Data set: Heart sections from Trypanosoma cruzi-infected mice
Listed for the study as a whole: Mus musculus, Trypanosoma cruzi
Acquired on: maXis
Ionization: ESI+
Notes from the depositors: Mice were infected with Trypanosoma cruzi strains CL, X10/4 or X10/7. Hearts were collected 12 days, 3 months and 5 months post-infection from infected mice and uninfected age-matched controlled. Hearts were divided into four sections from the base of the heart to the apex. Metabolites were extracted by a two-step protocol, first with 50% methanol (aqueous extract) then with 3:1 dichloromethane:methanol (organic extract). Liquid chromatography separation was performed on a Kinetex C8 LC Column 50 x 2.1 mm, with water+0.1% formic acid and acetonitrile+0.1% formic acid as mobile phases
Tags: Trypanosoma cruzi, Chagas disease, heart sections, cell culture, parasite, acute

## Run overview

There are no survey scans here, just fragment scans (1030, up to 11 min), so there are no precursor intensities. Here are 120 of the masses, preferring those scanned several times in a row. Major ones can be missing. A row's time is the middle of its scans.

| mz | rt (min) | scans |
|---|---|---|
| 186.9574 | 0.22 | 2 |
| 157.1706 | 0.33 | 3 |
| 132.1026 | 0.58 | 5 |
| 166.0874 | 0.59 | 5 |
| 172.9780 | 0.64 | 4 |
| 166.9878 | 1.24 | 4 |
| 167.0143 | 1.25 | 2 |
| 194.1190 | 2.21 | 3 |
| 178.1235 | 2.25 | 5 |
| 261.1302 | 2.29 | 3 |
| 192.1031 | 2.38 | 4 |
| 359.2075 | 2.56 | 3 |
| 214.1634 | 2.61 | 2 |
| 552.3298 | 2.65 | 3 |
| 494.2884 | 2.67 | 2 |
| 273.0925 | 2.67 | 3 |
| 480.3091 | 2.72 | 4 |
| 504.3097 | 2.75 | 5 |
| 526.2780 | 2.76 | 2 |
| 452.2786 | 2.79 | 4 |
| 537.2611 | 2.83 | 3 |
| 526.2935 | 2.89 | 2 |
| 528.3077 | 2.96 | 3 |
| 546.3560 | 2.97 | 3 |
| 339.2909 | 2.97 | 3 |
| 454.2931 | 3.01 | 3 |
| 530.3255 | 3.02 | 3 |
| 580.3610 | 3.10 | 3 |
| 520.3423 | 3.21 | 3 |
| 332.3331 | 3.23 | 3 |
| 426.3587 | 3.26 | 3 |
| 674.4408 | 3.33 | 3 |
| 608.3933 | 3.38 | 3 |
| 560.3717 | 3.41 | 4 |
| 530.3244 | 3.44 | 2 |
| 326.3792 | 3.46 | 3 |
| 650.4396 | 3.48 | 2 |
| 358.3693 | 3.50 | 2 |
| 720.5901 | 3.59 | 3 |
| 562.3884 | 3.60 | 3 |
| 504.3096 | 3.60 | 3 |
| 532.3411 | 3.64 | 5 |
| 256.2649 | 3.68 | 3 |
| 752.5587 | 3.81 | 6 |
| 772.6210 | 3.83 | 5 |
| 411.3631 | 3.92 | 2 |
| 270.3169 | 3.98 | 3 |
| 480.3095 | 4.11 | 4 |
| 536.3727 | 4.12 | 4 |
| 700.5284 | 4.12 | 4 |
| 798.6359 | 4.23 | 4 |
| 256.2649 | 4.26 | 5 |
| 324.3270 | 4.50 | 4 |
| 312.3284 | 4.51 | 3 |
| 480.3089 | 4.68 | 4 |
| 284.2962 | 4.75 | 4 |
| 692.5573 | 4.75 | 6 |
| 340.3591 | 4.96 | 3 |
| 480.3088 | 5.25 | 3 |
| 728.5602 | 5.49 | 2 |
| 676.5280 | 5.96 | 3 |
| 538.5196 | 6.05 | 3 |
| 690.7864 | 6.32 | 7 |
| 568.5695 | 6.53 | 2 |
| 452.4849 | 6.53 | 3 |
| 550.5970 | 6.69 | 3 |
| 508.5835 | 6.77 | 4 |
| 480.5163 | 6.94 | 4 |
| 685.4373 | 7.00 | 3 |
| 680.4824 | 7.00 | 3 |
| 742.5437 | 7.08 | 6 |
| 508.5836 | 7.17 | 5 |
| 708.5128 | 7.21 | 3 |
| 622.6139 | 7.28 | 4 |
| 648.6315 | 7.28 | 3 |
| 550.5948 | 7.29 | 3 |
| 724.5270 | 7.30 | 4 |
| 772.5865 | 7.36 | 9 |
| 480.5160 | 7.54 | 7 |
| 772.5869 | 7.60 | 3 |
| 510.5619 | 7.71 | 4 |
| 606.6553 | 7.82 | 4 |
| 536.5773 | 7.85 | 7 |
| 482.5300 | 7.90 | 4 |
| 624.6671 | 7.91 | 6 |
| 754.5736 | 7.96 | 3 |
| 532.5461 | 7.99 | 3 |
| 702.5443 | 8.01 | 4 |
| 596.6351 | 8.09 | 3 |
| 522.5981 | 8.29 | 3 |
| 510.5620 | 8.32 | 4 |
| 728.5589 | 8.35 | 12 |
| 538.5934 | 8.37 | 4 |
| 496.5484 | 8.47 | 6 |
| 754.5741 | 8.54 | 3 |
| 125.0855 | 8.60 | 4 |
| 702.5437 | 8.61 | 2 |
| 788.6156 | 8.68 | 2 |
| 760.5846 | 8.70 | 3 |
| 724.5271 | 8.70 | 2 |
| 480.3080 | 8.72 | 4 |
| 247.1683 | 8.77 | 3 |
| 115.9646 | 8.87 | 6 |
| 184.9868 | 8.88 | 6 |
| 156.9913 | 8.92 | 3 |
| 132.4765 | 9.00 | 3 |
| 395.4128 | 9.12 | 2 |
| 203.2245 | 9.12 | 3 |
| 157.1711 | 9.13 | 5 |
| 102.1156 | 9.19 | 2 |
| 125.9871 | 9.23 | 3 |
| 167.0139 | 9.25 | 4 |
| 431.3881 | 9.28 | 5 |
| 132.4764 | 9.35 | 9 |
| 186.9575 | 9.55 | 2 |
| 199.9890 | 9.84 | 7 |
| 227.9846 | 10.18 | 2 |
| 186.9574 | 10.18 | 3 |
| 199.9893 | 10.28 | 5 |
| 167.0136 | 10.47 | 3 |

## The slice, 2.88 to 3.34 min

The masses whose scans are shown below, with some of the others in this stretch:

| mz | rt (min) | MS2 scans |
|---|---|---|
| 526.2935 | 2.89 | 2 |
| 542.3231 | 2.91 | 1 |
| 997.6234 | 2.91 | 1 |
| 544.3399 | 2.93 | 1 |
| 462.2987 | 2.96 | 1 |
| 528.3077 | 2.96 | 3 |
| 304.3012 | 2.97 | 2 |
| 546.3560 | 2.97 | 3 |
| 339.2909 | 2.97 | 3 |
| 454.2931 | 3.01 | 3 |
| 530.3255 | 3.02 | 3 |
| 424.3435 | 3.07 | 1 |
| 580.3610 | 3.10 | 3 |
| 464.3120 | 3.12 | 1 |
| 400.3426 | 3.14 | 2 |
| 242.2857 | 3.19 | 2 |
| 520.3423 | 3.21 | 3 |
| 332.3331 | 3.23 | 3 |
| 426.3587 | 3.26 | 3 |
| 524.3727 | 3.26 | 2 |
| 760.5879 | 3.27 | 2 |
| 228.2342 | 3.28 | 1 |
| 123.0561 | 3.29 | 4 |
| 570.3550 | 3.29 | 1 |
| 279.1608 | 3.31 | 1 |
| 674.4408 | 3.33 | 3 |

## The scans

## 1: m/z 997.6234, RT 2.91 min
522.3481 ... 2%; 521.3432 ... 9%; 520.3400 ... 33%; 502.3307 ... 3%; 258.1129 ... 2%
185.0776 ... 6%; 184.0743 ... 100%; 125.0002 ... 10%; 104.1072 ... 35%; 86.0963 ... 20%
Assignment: Low-mass fragments fit 104.1072 C5H14NO+, 86.0963 C5H12N+.

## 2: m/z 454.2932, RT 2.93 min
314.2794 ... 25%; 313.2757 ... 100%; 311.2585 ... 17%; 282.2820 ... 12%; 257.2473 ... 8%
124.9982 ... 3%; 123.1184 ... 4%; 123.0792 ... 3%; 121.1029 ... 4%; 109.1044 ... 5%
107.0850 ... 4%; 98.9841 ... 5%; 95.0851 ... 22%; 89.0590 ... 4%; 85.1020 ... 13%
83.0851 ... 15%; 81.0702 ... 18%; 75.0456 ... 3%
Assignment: Level 3: LPE 16:0 | C21H44NO7P | [M+H]+.
Peak formulas, by exact mass: 81.0702 = C6H9+ | 83.0851 = C6H11+ | 85.1020 = C6H13+ | 95.0851 = C7H11+ | 98.9841 = H4O4P+ | 107.0850 = C8H11+ | 257.2473 = C16H33O2+ | 282.2820 = C18H36NO+ | 311.2585 = C19H35O3+ | 313.2757 = C19H37O3+

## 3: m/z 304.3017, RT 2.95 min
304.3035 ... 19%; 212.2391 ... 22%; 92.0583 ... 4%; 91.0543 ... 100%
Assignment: [M]+ of C21H38N: Benzododecinium, CCCCCCCCCCCC[N+](C)(C)Cc1ccccc1, or an isomer much like it. Class: Benzene and substituted derivatives.
Peak formulas, by exact mass: 91.0543 = C7H7+ | 212.2391 = C14H30N+ (loss of C7H8) | 304.3035 = C21H38N+ (precursor)

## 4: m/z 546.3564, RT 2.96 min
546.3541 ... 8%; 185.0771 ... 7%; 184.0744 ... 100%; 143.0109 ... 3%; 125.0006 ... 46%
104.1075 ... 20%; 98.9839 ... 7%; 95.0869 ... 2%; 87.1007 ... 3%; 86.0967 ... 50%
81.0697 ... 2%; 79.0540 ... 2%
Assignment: Level 3: LPC 20:3 | C28H52NO7P | [M+H]+.
Peak formulas, by exact mass: 86.0967 = C5H12N+ | 98.9839 = H4O4P+ | 104.1075 = C5H14NO+ | 546.3541 = C28H53NO7P+ (precursor)

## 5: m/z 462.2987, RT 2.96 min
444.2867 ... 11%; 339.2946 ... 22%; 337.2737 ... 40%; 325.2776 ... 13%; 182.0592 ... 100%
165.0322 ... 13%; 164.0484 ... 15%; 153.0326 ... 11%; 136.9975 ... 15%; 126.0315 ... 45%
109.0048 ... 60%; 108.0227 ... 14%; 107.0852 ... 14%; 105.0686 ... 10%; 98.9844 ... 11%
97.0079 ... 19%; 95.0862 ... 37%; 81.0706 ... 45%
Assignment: Best ion formula, uncertain: C23H45NO6P+. Another ion of the same compound would help confirm this.
Peak formulas, by exact mass: 81.0706 = C6H9+ | 95.0862 = C7H11+ | 98.9844 = H4O4P+ | 107.0852 = C8H11+ | 109.0048 = C2H6O3P+ | 126.0315 = C2H9NO3P+ | 165.0322 = C5H10O4P+ | 325.2776 = C20H37O3+ | 337.2737 = C21H37O3+ | 444.2867 = C23H43NO5P+ (loss of H2O)

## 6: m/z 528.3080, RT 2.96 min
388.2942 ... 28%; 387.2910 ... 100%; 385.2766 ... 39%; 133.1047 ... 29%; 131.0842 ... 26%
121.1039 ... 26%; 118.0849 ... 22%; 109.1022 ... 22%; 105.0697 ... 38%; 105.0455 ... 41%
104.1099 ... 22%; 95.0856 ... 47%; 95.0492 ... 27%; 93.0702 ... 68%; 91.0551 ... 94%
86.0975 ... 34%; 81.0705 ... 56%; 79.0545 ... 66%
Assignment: Composition C27H47NO7P+; not identified further. Class: Glycerophospholipids.
Peak formulas, by exact mass: 79.0545 = C6H7+ | 81.0705 = C6H9+ | 86.0975 = C5H12N+ | 91.0551 = C7H7+ | 93.0702 = C7H9+ | 95.0492 = C6H7O+ | 95.0856 = C7H11+ | 105.0697 = C8H9+ | 109.1022 = C8H13+ | 385.2766 = C25H37O3+ | 387.2910 = C25H39O3+

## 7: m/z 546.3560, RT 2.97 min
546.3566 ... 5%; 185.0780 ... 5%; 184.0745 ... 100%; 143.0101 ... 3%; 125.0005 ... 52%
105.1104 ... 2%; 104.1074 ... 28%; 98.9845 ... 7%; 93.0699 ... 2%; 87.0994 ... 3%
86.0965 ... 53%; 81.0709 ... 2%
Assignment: LPC 20:3, C28H52NO7P, [M+H]+; lysophosphatidylcholine by its class-specific fragments.
Peak formulas, by exact mass: 86.0965 = C5H12N+ | 98.9845 = H4O4P+ | 104.1074 = C5H14NO+ | 546.3566 = C28H53NO7P+ (precursor)

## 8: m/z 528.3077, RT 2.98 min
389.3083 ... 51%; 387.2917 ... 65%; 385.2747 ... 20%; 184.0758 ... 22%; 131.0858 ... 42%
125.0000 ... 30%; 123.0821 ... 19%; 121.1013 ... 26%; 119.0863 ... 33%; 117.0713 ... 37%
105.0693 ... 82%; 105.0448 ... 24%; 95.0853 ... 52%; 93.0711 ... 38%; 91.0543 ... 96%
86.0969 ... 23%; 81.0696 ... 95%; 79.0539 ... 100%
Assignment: Composition C27H47NO7P+; not identified further. Class: Glycerophospholipids.
Peak formulas, by exact mass: 79.0539 = C6H7+ | 81.0696 = C6H9+ | 86.0969 = C5H12N+ | 91.0543 = C7H7+ | 93.0711 = C7H9+ | 95.0853 = C7H11+ | 105.0693 = C8H9+ | 117.0713 = C9H9+ | 119.0863 = C9H11+ | 121.1013 = C9H13+ | 123.0821 = C8H11O+ | 131.0858 = C10H11+ | 387.2917 = C25H39O3+ | 389.3083 = C25H41O3+

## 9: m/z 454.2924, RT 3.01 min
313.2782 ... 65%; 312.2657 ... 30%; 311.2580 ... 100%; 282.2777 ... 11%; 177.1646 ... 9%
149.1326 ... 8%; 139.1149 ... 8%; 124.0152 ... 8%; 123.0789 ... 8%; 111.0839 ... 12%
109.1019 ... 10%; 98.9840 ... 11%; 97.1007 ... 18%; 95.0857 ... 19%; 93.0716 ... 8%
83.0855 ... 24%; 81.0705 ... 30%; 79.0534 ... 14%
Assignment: lysophosphatidylethanolamine; LPE 16:0; C21H44NO7P; [M+H]+.
Peak formulas, by exact mass: 79.0534 = C6H7+ | 81.0705 = C6H9+ | 83.0855 = C6H11+ | 93.0716 = C7H9+ | 95.0857 = C7H11+ | 97.1007 = C7H13+ | 98.9840 = H4O4P+ | 109.1019 = C8H13+ | 124.0152 = C2H7NO3P+ | 149.1326 = C11H17+ | 177.1646 = C13H21+ | 282.2777 = C18H36NO+ | 311.2580 = C19H35O3+

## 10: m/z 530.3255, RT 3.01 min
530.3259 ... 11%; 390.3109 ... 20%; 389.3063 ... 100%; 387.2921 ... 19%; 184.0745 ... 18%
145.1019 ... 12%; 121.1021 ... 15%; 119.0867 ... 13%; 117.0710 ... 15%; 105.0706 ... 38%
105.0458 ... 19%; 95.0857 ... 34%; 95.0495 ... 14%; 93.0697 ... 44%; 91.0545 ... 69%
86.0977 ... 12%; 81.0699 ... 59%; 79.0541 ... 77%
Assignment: Composition C27H49NO7P+; not identified further. Class: Glycerophospholipids.
Peak formulas, by exact mass: 79.0541 = C6H7+ | 81.0699 = C6H9+ | 86.0977 = C5H12N+ | 91.0545 = C7H7+ | 93.0697 = C7H9+ | 95.0495 = C6H7O+ | 95.0857 = C7H11+ | 105.0706 = C8H9+ | 117.0710 = C9H9+ | 119.0867 = C9H11+ | 121.1021 = C9H13+ | 145.1019 = C11H13+ | 387.2921 = C25H39O3+ | 389.3063 = C25H41O3+ | 530.3259 = C27H49NO7P+ (precursor)

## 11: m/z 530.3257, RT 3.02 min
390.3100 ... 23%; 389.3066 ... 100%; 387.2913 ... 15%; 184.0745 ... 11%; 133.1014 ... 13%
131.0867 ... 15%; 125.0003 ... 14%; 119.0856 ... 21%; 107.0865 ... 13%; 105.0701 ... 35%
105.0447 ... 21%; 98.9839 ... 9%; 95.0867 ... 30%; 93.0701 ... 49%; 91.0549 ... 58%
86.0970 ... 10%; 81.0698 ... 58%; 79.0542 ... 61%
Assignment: Composition C27H49NO7P+; not identified further. Class: Glycerophospholipids.
Peak formulas, by exact mass: 79.0542 = C6H7+ | 81.0698 = C6H9+ | 86.0970 = C5H12N+ | 91.0549 = C7H7+ | 93.0701 = C7H9+ | 95.0867 = C7H11+ | 98.9839 = H4O4P+ | 105.0701 = C8H9+ | 107.0865 = C8H11+ | 119.0856 = C9H11+ | 131.0867 = C10H11+ | 133.1014 = C10H13+ | 387.2913 = C25H39O3+ | 389.3066 = C25H41O3+

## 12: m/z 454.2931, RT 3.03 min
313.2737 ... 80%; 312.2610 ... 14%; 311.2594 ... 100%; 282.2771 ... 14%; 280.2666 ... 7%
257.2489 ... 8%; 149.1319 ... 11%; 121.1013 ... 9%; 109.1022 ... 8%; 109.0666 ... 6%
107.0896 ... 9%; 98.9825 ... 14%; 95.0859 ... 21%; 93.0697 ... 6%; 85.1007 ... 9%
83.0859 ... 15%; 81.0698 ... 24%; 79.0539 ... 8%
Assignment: Fragments are those of a lysophosphatidylethanolamine. Mass fits LPE 16:0, C21H44NO7P, as [M+H]+.
Peak formulas, by exact mass: 79.0539 = C6H7+ | 81.0698 = C6H9+ | 83.0859 = C6H11+ | 85.1007 = C6H13+ | 93.0697 = C7H9+ | 95.0859 = C7H11+ | 109.0666 = C7H9O+ | 109.1022 = C8H13+ | 121.1013 = C9H13+ | 149.1319 = C11H17+ | 257.2489 = C16H33O2+ | 280.2666 = C18H34NO+ | 311.2594 = C19H35O3+ | 313.2737 = C19H37O3+

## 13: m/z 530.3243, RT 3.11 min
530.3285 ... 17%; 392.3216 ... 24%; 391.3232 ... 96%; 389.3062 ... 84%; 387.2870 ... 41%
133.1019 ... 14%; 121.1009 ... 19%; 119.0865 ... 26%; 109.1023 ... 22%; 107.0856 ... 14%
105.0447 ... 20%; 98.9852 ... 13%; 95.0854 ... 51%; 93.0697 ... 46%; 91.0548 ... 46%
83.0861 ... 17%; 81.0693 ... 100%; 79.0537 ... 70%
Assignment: Composition C27H49NO7P+; not identified further. Class: Glycerophospholipids.
Peak formulas, by exact mass: 79.0537 = C6H7+ | 81.0693 = C6H9+ | 83.0861 = C6H11+ | 91.0548 = C7H7+ | 93.0697 = C7H9+ | 95.0854 = C7H11+ | 98.9852 = H4O4P+ | 107.0856 = C8H11+ | 109.1023 = C8H13+ | 119.0865 = C9H11+ | 121.1009 = C9H13+ | 133.1019 = C10H13+ | 387.2870 = C25H39O3+ | 389.3062 = C25H41O3+ | 391.3232 = C25H43O3+ | 530.3285 = C27H49NO7P+ (precursor)

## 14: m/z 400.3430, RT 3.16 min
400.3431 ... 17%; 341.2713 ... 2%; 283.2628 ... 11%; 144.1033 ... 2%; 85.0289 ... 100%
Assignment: Composition C23H46NO4+; not identified further. Class: Fatty Acyls.
Peak formulas, by exact mass: 85.0289 = C4H5O2+ | 283.2628 = C18H35O2+ | 400.3431 = C23H46NO4+ (precursor)

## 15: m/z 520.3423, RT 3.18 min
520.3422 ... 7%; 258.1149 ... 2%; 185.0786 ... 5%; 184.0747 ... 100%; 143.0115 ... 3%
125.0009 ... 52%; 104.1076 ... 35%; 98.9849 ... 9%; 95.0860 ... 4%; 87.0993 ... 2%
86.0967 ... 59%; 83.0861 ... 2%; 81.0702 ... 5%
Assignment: [M+H]+ of LPC 18:2, C26H50NO7P (rule-based lipid annotation).
Peak formulas, by exact mass: 81.0702 = C6H9+ | 86.0967 = C5H12N+ | 95.0860 = C7H11+ | 98.9849 = H4O4P+ | 104.1076 = C5H14NO+ | 520.3422 = C26H51NO7P+ (precursor)

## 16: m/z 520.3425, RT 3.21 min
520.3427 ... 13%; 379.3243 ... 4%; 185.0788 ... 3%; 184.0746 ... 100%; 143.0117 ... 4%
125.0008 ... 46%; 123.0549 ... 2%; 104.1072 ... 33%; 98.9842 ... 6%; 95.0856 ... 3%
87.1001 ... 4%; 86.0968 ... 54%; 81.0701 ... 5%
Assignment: [M+H]+ of LPC 18:2, C26H50NO7P (rule-based lipid annotation).
Peak formulas, by exact mass: 81.0701 = C6H9+ | 86.0968 = C5H12N+ | 98.9842 = H4O4P+ | 104.1072 = C5H14NO+ | 520.3427 = C26H51NO7P+ (precursor)

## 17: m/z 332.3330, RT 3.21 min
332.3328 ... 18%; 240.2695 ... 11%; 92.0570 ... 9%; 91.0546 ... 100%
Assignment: [M]+ of C23H42N: Benzyl-dimethyl-tetradecylammonium, CCCCCCCCCCCCCC[N+](C)(C)Cc1ccccc1, or an isomer much like it. Class: Benzene and substituted derivatives.
Peak formulas, by exact mass: 91.0546 = C7H7+ | 240.2695 = C16H34N+ (loss of C7H8) | 332.3328 = C23H42N+ (precursor)

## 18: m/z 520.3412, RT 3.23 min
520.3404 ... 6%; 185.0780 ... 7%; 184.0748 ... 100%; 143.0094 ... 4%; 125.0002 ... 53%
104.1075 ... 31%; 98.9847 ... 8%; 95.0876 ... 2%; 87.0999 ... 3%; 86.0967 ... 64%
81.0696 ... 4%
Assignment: Level 3: LPC 18:2 | C26H50NO7P | [M+H]+.
Peak formulas, by exact mass: 86.0967 = C5H12N+ | 98.9847 = H4O4P+ | 104.1075 = C5H14NO+ | 520.3404 = C26H51NO7P+ (precursor)

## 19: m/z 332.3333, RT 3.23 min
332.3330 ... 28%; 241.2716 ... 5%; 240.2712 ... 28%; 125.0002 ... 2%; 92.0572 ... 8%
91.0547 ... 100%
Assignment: [M]+ of C23H42N: Benzyl-dimethyl-tetradecylammonium, CCCCCCCCCCCCCC[N+](C)(C)Cc1ccccc1, or an isomer much like it. Class: Benzene and substituted derivatives.
Peak formulas, by exact mass: 91.0547 = C7H7+ | 240.2712 = C16H34N+ (loss of C7H8) | 332.3330 = C23H42N+ (precursor)

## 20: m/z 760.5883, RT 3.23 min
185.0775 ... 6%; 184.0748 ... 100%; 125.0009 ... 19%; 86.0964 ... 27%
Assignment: Fragments are those of a phosphatidylcholine. Mass fits PC 34:1, C42H82NO8P, as [M+H]+. Sum composition; the individual chains are not resolved.
Peak formulas, by exact mass: 86.0964 = C5H12N+

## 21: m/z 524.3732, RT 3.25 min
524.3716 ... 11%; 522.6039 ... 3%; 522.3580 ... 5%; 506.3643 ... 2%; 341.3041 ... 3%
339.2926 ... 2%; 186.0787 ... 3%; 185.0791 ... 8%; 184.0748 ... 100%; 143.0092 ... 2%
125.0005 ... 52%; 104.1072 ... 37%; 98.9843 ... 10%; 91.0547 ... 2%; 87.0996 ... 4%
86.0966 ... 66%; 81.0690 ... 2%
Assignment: LPC 18:0, C26H54NO7P, [M+H]+; lysophosphatidylcholine by its class-specific fragments.
Peak formulas, by exact mass: 86.0966 = C5H12N+ | 98.9843 = H4O4P+ | 104.1072 = C5H14NO+ | 524.3716 = C26H55NO7P+ (precursor)

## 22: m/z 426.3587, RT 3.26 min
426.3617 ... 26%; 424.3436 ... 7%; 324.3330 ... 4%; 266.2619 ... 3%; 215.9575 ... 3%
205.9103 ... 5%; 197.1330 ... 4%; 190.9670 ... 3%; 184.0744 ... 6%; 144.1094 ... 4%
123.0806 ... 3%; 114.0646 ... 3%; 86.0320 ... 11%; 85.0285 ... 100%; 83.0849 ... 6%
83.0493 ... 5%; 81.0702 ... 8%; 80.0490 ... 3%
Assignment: Composition C25H48NO4+; not identified further. Class: Fatty Acyls.
Peak formulas, by exact mass: 81.0702 = C6H9+ | 83.0493 = C5H7O+ | 83.0849 = C6H11+ | 85.0285 = C4H5O2+ | 197.1330 = C15H17+ | 426.3617 = C25H48NO4+ (precursor)

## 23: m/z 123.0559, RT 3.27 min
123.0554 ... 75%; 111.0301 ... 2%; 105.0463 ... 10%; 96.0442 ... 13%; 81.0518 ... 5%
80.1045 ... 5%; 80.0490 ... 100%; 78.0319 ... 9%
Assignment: [M+H]+ of C6H6N2O: Nicotinamide, NC(=O)c1cccnc1. Class: Pyridines and derivatives.
Peak formulas, by exact mass: 80.0490 = C5H6N+ (loss of HNCO) | 96.0442 = C5H6NO+ (loss of HCN) | 105.0463 = C6H5N2+ (loss of H2O) | 123.0554 = C6H7N2O+ (precursor)
Ranked candidates for C6H6N2O [M+H]+: Nicotinamide, NC(=O)c1cccnc1 (0.90) | something else (0.10)

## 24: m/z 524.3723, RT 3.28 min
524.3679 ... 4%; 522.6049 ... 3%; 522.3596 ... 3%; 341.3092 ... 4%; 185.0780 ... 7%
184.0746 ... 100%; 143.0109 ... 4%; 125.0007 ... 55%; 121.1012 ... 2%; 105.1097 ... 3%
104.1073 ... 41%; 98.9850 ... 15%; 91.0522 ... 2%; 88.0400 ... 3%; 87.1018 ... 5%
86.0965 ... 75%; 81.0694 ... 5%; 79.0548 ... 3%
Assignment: lysophosphatidylcholine; LPC 18:0; C26H54NO7P; [M+H]+.
Peak formulas, by exact mass: 81.0694 = C6H9+ | 86.0965 = C5H12N+ | 98.9850 = H4O4P+ | 104.1073 = C5H14NO+ | 524.3679 = C26H55NO7P+ (precursor)

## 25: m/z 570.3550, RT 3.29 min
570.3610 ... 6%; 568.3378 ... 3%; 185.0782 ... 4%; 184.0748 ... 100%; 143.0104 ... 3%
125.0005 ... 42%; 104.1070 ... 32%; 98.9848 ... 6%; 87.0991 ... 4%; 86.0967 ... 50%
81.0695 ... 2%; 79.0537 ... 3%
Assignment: Fragments are those of a lysophosphatidylcholine. Mass fits LPC 22:5, C30H52NO7P, as [M+H]+.
Peak formulas, by exact mass: 86.0967 = C5H12N+ | 98.9848 = H4O4P+ | 104.1070 = C5H14NO+ | 570.3610 = C30H53NO7P+ (precursor)

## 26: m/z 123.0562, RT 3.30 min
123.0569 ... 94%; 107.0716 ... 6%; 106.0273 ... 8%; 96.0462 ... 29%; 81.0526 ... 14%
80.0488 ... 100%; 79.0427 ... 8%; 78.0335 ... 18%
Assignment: [M+H]+ of C6H6N2O: Nicotinamide, NC(=O)c1cccnc1. Class: Pyridines and derivatives.
Peak formulas, by exact mass: 78.0335 = C5H4N+ (loss of CH3NO) | 80.0488 = C5H6N+ (loss of HNCO) | 96.0462 = C5H6NO+ (loss of HCN) | 123.0569 = C6H7N2O+ (precursor)
Ranked candidates for C6H6N2O [M+H]+: Nicotinamide, NC(=O)c1cccnc1 (0.90) | something else (0.10)

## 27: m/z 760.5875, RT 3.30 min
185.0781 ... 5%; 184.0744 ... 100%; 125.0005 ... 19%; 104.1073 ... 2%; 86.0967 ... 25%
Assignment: Fragments are those of a phosphatidylcholine. Mass fits PC 34:1, C42H82NO8P, as [M+H]+.
Peak formulas, by exact mass: 86.0967 = C5H12N+

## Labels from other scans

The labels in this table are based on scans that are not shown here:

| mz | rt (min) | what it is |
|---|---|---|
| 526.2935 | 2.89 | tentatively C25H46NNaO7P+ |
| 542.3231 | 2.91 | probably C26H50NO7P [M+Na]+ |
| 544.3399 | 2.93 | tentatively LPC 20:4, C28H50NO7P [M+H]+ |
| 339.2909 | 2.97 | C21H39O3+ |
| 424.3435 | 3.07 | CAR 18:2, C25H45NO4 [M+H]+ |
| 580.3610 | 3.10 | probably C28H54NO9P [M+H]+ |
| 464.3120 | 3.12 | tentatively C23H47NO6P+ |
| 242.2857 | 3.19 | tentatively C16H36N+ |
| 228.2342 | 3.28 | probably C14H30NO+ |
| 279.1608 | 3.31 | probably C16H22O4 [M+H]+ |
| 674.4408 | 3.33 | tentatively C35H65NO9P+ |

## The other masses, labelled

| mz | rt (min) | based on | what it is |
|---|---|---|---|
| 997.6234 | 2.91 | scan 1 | unlabelled |
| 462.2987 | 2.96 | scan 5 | tentatively C23H45NO6P+ |
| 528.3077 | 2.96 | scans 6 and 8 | C27H47NO7P+ |
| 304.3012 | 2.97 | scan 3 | Benzododecinium or an isomer, C21H38N [M]+, usually a lab contaminant |
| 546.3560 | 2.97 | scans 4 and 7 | LPC 20:3, C28H52NO7P [M+H]+ |
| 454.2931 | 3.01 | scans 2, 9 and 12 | LPE 16:0, C21H44NO7P [M+H]+ |
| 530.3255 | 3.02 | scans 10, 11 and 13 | C27H49NO7P+ |
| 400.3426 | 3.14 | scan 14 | C23H46NO4+ |
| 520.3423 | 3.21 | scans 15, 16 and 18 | LPC 18:2, C26H50NO7P [M+H]+ |
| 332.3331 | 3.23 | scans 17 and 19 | Benzyl-dimethyl-tetradecylammonium or an isomer, C23H42N [M]+, usually a lab contaminant |
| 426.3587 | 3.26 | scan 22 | C25H48NO4+ |
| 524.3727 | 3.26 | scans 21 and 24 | LPC 18:0, C26H54NO7P [M+H]+ |
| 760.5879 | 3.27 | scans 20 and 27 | PC 34:1, C42H82NO8P [M+H]+ |
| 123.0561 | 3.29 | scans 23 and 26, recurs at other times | Nicotinamide, C6H6N2O [M+H]+ (perhaps background, or a peak's tail) |
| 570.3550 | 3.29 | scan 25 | LPC 22:5, C30H52NO7P [M+H]+ |